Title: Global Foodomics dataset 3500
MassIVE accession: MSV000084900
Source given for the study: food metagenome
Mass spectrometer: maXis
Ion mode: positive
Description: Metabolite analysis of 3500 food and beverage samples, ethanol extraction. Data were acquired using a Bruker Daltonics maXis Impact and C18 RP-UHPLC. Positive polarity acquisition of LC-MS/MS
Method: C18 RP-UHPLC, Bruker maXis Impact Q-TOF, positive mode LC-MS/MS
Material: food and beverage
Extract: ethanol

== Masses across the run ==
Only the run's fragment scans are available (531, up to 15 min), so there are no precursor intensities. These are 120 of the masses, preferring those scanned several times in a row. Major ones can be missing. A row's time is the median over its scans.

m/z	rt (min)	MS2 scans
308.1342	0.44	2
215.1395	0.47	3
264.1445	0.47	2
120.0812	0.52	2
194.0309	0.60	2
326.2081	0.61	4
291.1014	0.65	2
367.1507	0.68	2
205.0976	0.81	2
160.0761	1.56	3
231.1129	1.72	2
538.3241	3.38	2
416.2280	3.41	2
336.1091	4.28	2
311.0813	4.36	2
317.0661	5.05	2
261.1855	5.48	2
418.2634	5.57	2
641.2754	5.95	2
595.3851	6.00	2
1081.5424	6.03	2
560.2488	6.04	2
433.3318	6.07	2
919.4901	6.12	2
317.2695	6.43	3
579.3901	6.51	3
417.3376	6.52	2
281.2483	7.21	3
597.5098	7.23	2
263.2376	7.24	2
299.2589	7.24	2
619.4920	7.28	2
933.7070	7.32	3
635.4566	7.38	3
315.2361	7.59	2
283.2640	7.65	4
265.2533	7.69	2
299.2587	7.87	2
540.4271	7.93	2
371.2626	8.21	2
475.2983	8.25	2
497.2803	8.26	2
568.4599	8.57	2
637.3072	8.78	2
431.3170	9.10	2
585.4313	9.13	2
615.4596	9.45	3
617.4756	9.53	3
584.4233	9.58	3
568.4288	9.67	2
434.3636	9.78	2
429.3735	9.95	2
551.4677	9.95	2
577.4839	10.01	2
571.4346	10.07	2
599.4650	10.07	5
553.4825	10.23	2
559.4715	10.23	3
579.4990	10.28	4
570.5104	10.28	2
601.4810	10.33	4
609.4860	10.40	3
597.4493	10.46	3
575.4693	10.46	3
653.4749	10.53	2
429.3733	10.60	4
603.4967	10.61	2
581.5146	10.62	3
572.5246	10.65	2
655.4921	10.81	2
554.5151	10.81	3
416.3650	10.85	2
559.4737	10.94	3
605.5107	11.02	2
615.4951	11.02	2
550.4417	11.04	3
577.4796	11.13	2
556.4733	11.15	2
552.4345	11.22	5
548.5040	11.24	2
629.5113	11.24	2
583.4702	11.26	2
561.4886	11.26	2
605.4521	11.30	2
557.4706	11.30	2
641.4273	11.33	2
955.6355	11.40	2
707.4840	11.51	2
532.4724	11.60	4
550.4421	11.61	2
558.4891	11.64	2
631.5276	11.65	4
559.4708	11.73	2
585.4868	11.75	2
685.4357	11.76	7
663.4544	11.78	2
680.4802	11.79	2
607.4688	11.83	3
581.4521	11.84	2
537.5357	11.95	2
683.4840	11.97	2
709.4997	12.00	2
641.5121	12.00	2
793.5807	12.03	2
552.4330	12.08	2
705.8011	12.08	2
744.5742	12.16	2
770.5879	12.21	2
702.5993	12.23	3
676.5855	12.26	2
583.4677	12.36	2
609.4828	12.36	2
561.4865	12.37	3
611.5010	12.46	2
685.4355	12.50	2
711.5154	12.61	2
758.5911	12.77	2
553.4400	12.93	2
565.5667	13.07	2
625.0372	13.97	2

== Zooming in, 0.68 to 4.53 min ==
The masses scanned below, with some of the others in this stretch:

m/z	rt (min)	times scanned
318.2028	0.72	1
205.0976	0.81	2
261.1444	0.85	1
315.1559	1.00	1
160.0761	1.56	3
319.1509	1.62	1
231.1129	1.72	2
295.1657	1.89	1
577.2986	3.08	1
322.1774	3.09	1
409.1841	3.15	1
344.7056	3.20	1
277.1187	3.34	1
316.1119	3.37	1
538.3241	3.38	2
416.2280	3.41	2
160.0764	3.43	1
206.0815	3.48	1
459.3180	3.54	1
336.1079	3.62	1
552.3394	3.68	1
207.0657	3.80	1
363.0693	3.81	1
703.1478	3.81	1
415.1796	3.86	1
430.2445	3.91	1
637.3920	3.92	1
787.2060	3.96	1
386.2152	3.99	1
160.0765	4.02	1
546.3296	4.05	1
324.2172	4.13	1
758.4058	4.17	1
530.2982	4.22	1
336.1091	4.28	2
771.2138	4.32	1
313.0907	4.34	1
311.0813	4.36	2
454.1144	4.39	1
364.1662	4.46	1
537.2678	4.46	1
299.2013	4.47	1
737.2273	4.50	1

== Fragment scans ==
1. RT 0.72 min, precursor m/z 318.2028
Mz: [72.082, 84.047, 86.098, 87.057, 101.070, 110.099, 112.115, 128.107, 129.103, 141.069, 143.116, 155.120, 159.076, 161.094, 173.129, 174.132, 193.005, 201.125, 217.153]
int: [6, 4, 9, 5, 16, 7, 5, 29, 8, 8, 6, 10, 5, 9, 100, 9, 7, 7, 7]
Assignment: Best ion formula, uncertain: C14H28N3O5+. This spectrum alone may not be enough to confirm it. Estimated probability 0.72.
Peak assignments:
201.125 C9H17N2O3+
173.129 C8H17N2O2+
129.103 C6H13N2O+
128.107 C7H14NO+
86.098 C5H12N+
72.082 C4H10N+

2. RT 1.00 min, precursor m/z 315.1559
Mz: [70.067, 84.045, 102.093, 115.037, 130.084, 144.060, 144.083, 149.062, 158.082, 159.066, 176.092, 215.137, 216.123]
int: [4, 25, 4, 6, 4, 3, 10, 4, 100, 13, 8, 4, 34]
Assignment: Best ion formula, uncertain: C14H23N2O6+. Estimated probability 0.80.
Peak assignments:
216.123 C10H18NO4+ loss of C4H5NO2
176.092 C7H14NO4+
159.066 C7H11O4+
158.082 C7H12NO3+
84.045 C4H6NO+

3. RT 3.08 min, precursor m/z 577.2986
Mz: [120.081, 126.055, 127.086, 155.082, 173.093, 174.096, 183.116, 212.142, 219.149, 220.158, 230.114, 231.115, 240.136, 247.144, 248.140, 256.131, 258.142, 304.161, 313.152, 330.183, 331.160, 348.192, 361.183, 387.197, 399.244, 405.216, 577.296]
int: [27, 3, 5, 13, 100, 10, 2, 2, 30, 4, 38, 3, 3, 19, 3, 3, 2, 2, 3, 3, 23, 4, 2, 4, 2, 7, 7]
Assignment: Low-mass fragments fit 173.093 C7H13N2O3+, 155.082 C7H11N2O2+, 120.081 C8H10N+. Possible markers: 120.081 (phenylalanine immonium). No formula scored well. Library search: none.

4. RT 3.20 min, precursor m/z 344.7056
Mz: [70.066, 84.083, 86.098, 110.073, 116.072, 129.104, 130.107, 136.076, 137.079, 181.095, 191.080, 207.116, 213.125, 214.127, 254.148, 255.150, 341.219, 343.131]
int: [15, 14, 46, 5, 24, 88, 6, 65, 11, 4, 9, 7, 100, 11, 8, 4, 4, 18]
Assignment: Low-mass fragments fit 136.076 C8H10NO+, 70.066 C4H8N+. Possible markers: 136.076 (tyrosine immonium). No formula scored well. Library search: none.

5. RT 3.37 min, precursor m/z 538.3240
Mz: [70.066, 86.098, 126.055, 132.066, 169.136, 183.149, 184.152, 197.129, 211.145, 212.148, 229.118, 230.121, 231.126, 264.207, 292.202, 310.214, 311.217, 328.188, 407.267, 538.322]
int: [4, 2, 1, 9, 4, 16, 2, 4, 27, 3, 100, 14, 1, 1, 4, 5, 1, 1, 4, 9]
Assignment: C26H44N5O7+; most likely C26H43N5O7 as [M+H]+. No structure assigned. Estimated probability 0.82.
Peak assignments:
538.322 C26H44N5O7+ (precursor)
310.214 C16H28N3O3+
229.118 C10H17N2O4+
211.145 C11H19N2O2+
197.129 C10H17N2O2+
183.149 C10H19N2O+
132.066 C5H10NO3+
70.066 C4H8N+
Possible structures for C26H43N5O7 [M+H]+ (probability):
CC(C)CC(N)C(=O)N1CCCC1C(=O)NC(C(=O)N1CCCC1C(=O)N1CC(O)CC1C(=O)O)C(C)C (in silico), p=11%
not listed, p=89%

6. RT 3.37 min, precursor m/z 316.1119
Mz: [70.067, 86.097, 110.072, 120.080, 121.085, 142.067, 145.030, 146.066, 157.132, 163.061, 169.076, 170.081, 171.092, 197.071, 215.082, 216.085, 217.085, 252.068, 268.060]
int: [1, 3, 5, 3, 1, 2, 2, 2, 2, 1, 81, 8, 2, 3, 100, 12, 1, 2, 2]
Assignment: Tentative formulas, best first: C16H18N3O2S+, score 0.86. If right, neutral C16H17N3O2S, [M+H]+. If C16H18N3O2S+: fragment formulas: 215.082 C12H11N2O2+, 169.076 C11H9N2+, 110.072 C5H8N3+. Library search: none.

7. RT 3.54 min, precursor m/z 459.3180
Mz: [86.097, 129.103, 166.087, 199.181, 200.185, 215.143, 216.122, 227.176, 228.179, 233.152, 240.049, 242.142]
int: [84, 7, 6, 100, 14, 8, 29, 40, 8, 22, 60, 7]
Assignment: Best ion formula, uncertain: C22H43N4O6+. Estimated probability 0.86.
Peak assignments:
227.176 C12H23N2O2+
199.181 C11H23N2O+
166.087 C9H12NO2+
129.103 C6H13N2O+
86.097 C5H12N+

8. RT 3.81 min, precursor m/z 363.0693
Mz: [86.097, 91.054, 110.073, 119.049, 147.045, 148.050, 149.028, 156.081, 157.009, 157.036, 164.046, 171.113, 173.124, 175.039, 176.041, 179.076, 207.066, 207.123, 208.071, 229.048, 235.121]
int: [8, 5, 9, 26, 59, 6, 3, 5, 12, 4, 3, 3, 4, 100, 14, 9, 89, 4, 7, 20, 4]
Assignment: [M+Na]+ of C15H16O9, probably Sinapoyl malate, COc1cc(C=CC(=O)OC(CC(=O)O)C(=O)O)cc(OC)c1O. Estimated probability 0.73. Likely class: Cinnamic acids and derivatives.
Peak assignments:
229.048 C11H10NaO4+
207.066 C11H11O4+ from *C(=O)C=Cc1cc(OC)c(O)c(OC)c1
175.039 C10H7O3+
147.045 C9H7O2+ coumaroyl acylium
119.049 C8H7O+
91.054 C7H7+ benzyl/tropylium
Possible structures for C15H16O9 [M+Na]+ (probability):
Sinapoyl malate, COc1cc(C=CC(=O)OC(CC(=O)O)C(=O)O)cc(OC)c1O, p=73%
COc1cc(C=CC(=O)OC(=O)C(O)CC(=O)O)cc(OC)c1O, p=6%
not listed, p=21%

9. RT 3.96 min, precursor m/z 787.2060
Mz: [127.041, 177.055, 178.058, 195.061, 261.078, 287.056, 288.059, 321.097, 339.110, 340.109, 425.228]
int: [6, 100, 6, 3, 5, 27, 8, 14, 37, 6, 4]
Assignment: C37H39O19+; most likely C37H38O19 as [M+H]+. No structure assigned. Estimated probability 0.95. Likely class: Flavonoids.
Peak assignments:
339.110 C16H19O8+
287.056 C15H11O6+
261.078 C14H13O5+
177.055 C10H9O3+
Possible structures for C37H38O19 [M+H]+ (probability):
COc1cc(C=CC(=O)OCC2OC(OC3C(Oc4c(-c5ccc(O)cc5)oc5cc(O)cc(O)c5c4=O)OC(CO)C(O)C3O)C(O)C(O)C2O)ccc1O, p=9%
COc1cc(C=CC(=O)OCC2OC(Oc3c(-c4ccc(O)cc4)oc4cc(OC5OC(CO)C(O)C(O)C5O)cc(O)c4c3=O)C(O)C(O)C2O)ccc1O, p=5%
COc1cc(C=CC(=O)OC2C(Oc3cc(O)c4c(=O)c(OC5OC(CO)C(O)C(O)C5O)c(-c5ccc(O)cc5)oc4c3)OC(CO)C(O)C2O)ccc1O, p=5%
Allivictoside F, COc1cc(C=CC(=O)OC2C(Oc3c(-c4ccc(O)cc4)oc4cc(OC5OC(CO)C(O)C(O)C5O)cc(O)c4c3=O)OC(CO)C(O)C2O)ccc1O, p=4%
not listed, p=77%

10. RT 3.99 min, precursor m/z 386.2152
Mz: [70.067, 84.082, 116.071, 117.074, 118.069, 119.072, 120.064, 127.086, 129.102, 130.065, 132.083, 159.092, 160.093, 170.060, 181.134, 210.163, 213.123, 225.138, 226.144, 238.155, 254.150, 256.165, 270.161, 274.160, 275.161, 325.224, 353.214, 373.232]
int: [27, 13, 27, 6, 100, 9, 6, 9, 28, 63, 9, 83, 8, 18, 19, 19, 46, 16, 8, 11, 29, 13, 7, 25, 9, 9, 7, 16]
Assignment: Low-mass fragments fit 159.092 C10H11N2+, 130.065 C9H8N+, 116.071 C5H10NO2+. Possible markers: 159.092 (tryptophan immonium), 130.065 (indole methylene). No formula scored well. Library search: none.

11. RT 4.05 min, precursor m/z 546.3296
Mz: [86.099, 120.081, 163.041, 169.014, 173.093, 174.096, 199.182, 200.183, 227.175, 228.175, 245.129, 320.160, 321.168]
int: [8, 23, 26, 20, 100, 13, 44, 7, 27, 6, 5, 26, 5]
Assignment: Best ion formula, uncertain: C28H44N5O6+. Estimated probability 0.84.
Peak assignments:
245.129 C14H17N2O2+
228.175 C16H22N+
199.182 C11H23N2O+
173.093 C7H13N2O3+
169.014 C7H5O5+
163.041 C9H7O3+
120.081 C8H10N+
Possible structures for C28H43N5O6 [M+H]+ (probability):
CCC(C)C(N)C(=O)NC(CC(C)C)C(=O)NC(Cc1ccccc1)C(=O)N1CCCC1C(=O)NCC(=O)O (in silico), p=11%
CC(C)CC(N)C(=O)NC(CC(C)C)C(=O)NC(Cc1ccccc1)C(=O)NCC(=O)N1CCCC1C(=O)O (in silico), p=4%
not listed, p=85%

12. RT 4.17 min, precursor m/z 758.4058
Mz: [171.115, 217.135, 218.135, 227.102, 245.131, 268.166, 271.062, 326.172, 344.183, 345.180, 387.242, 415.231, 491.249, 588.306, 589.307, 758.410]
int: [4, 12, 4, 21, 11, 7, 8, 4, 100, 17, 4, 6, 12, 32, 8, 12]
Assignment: C37H56N7O10+; most likely C37H55N7O10 as [M+H]+. No structure assigned. Estimated probability 0.86. Likely class: Carboxylic acids and derivatives.
Peak assignments:
758.410 C37H56N7O10+ (precursor)
588.306 C29H42N5O8+
326.172 C15H24N3O5+
268.166 C13H22N3O3+
217.135 C13H17N2O+
Possible structures for C37H55N7O10 [M+H]+ (probability):
CC(NC(=O)C(N)C(C)C)C(=O)N1CCCC1C(=O)NC(Cc1ccccc1)C(=O)N1CCCC1C(=O)NC(CCC(=O)O)C(=O)NC(C(=O)O)C(C)C (in silico), p=22%
not listed, p=78%

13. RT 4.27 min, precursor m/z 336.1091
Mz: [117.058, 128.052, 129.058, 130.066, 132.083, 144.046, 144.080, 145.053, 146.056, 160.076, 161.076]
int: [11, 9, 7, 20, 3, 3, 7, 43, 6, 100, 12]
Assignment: [M+H]+ of C16H17NO7; a weak lead is COn1cc(CC2(O)C(=O)OC3C(O)COC32O)c2ccccc21 or something close to it. Estimated probability 0.53.
Peak assignments:
160.076 C10H10NO+
145.053 C9H7NO+•
130.066 C9H8N+
117.058 C8H7N+•

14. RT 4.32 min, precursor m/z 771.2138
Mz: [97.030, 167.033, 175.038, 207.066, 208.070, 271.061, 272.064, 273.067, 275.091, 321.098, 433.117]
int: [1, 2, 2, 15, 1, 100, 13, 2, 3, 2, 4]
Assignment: Composition C37H39O18+; not identified further. Estimated probability 0.99. Likely class: Flavonoids.
Peak assignments:
271.061 C15H11O5+
207.066 C11H11O4+

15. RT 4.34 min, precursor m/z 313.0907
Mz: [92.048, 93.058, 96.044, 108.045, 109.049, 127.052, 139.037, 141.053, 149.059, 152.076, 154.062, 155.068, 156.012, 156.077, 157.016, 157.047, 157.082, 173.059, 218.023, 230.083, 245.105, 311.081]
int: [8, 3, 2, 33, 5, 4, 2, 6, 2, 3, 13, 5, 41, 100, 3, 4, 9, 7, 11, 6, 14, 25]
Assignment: Low-mass fragments fit 156.077 C6H10N3O2+, 154.062 C6H8N3O2+, 108.045 C6H6NO+. No formula scored well. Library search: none.

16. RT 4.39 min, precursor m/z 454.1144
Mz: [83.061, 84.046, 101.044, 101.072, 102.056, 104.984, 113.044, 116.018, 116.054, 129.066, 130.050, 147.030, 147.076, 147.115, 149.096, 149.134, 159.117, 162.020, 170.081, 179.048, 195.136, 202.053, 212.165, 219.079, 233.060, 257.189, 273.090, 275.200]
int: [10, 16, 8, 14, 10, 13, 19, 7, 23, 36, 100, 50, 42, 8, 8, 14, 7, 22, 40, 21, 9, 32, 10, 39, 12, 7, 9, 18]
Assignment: Low-mass fragments fit 159.117 C12H15+, 147.076 C5H11N2O3+, 147.030 C5H7O5+, 130.050 C5H8NO3+, 129.066 C5H9N2O2+, 101.072 C4H9N2O+, 83.061 C4H7N2+. No formula scored well. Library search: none.

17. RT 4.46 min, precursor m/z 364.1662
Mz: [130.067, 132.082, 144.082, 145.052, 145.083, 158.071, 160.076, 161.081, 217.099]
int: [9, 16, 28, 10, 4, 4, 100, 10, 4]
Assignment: C21H22N3O3+; most likely C21H21N3O3 as [M+H]+. No structure assigned. Estimated probability 0.98. Likely class: Indoles and derivatives.
Peak assignments:
160.076 C10H10NO+
144.082 C10H10N+
132.082 C9H10N+

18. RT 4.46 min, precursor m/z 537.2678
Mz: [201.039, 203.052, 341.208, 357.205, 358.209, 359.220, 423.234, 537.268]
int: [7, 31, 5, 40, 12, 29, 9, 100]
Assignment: C26H42NaO10+; most likely C26H42O10 as [M+Na]+. No structure assigned. Estimated probability 0.94.
Peak assignments:
537.268 C26H42NaO10+ (precursor)
359.220 C20H32NaO4+
357.205 C20H30NaO4+
201.039 C8H9O6+

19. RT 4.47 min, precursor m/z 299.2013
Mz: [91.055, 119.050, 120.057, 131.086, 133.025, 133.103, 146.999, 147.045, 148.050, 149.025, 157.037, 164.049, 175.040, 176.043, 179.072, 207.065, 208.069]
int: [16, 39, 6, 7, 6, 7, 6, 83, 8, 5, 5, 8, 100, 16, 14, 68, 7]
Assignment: Best ion formula, uncertain: C20H27O2+. Some main peaks are unassigned, so the spectrum may be mixed.

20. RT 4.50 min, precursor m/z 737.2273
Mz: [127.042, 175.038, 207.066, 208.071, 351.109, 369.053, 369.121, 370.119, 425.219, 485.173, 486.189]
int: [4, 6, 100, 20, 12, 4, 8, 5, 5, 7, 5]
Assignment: C34H41O18+; most likely C34H42O19 as [M+H-H2O]+. No structure assigned. Estimated probability 0.94. Likely class: Cinnamic acids and derivatives.
Peak assignments:
425.219 C22H33O8+
351.109 C17H19O8+
207.066 C11H11O4+
Possible structures for C34H42O19 [M+H-H2O]+ (probability):
1,2-Disinapoylgentiobiose, COc1cc(C=CC(=O)OC2OC(COC3OC(CO)C(O)C(O)C3O)C(O)C(O)C2OC(=O)C=Cc2cc(OC)c(O)c(OC)c2)cc(OC)c1O, p=6%
3',6-Disinapoylsucrose, COc1cc(C=CC(=O)OCC2OC(OC3(CO)OC(CO)C(O)C3OC(=O)C=Cc3cc(OC)c(O)c(OC)c3)C(O)C(O)C2O)cc(OC)c1O, p=6%
COc1cc(C=CC(=O)OCC2OC(CO)(OC3OC(CO)C(O)C(OC(=O)C=Cc4cc(OC)c(O)c(OC)c4)C3O)C(O)C2O)cc(OC)c1O, p=3%
not listed, p=85%

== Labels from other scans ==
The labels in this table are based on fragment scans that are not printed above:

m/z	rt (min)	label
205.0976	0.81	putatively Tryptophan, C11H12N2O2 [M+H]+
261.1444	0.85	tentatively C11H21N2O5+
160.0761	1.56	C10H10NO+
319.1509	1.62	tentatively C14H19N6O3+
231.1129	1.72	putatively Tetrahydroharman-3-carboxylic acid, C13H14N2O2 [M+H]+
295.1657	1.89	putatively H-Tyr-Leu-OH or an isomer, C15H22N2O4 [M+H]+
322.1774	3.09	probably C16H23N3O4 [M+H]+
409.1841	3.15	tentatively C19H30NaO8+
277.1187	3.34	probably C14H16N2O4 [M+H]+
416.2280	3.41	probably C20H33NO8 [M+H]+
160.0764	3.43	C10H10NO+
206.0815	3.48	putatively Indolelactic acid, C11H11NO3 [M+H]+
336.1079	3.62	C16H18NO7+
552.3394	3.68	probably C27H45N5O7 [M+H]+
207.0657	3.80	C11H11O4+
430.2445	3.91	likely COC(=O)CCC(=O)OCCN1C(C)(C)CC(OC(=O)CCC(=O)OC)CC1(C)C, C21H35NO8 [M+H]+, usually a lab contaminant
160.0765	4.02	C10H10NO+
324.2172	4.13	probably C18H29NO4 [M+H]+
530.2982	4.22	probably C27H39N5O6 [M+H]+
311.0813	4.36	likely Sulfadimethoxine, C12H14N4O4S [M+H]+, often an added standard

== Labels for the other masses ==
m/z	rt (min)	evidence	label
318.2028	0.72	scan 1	tentatively C14H28N3O5+
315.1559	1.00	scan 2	tentatively C14H23N2O6+
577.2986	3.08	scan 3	no label
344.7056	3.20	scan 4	no label
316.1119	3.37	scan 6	no label
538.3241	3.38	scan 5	probably C26H43N5O7 [M+H]+
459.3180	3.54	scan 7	tentatively C22H43N4O6+
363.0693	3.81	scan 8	likely Sinapoyl malate, C15H16O9 [M+Na]+
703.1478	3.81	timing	probably [2M+Na]+ of the molecule that gives 363.0693 (likely Sinapoyl malate)
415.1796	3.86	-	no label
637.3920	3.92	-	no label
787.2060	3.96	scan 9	probably C37H38O19 [M+H]+
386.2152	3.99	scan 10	no label
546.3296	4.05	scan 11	tentatively C28H44N5O6+
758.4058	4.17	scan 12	probably C37H55N7O10 [M+H]+
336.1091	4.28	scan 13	tentatively COn1cc(CC2(O)C(=O)OC3C(O)COC32O)c2ccccc21 or an isomer, C16H17NO7 [M+H]+
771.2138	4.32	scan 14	C37H39O18+
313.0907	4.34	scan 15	no label
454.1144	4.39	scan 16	no label
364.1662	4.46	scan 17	probably C21H21N3O3 [M+H]+
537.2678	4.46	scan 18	probably C26H42O10 [M+Na]+
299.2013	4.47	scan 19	tentatively C20H27O2+ (the spectrum may be mixed)
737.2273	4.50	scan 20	probably C34H42O19 [M+H-H2O]+

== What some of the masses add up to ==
- At 3.81 min, 2 masses probably come from one molecule, likely Sinapoyl malate (C15H16O9): 363.0693 [M+Na]+ and 703.1478 [2M+Na]+.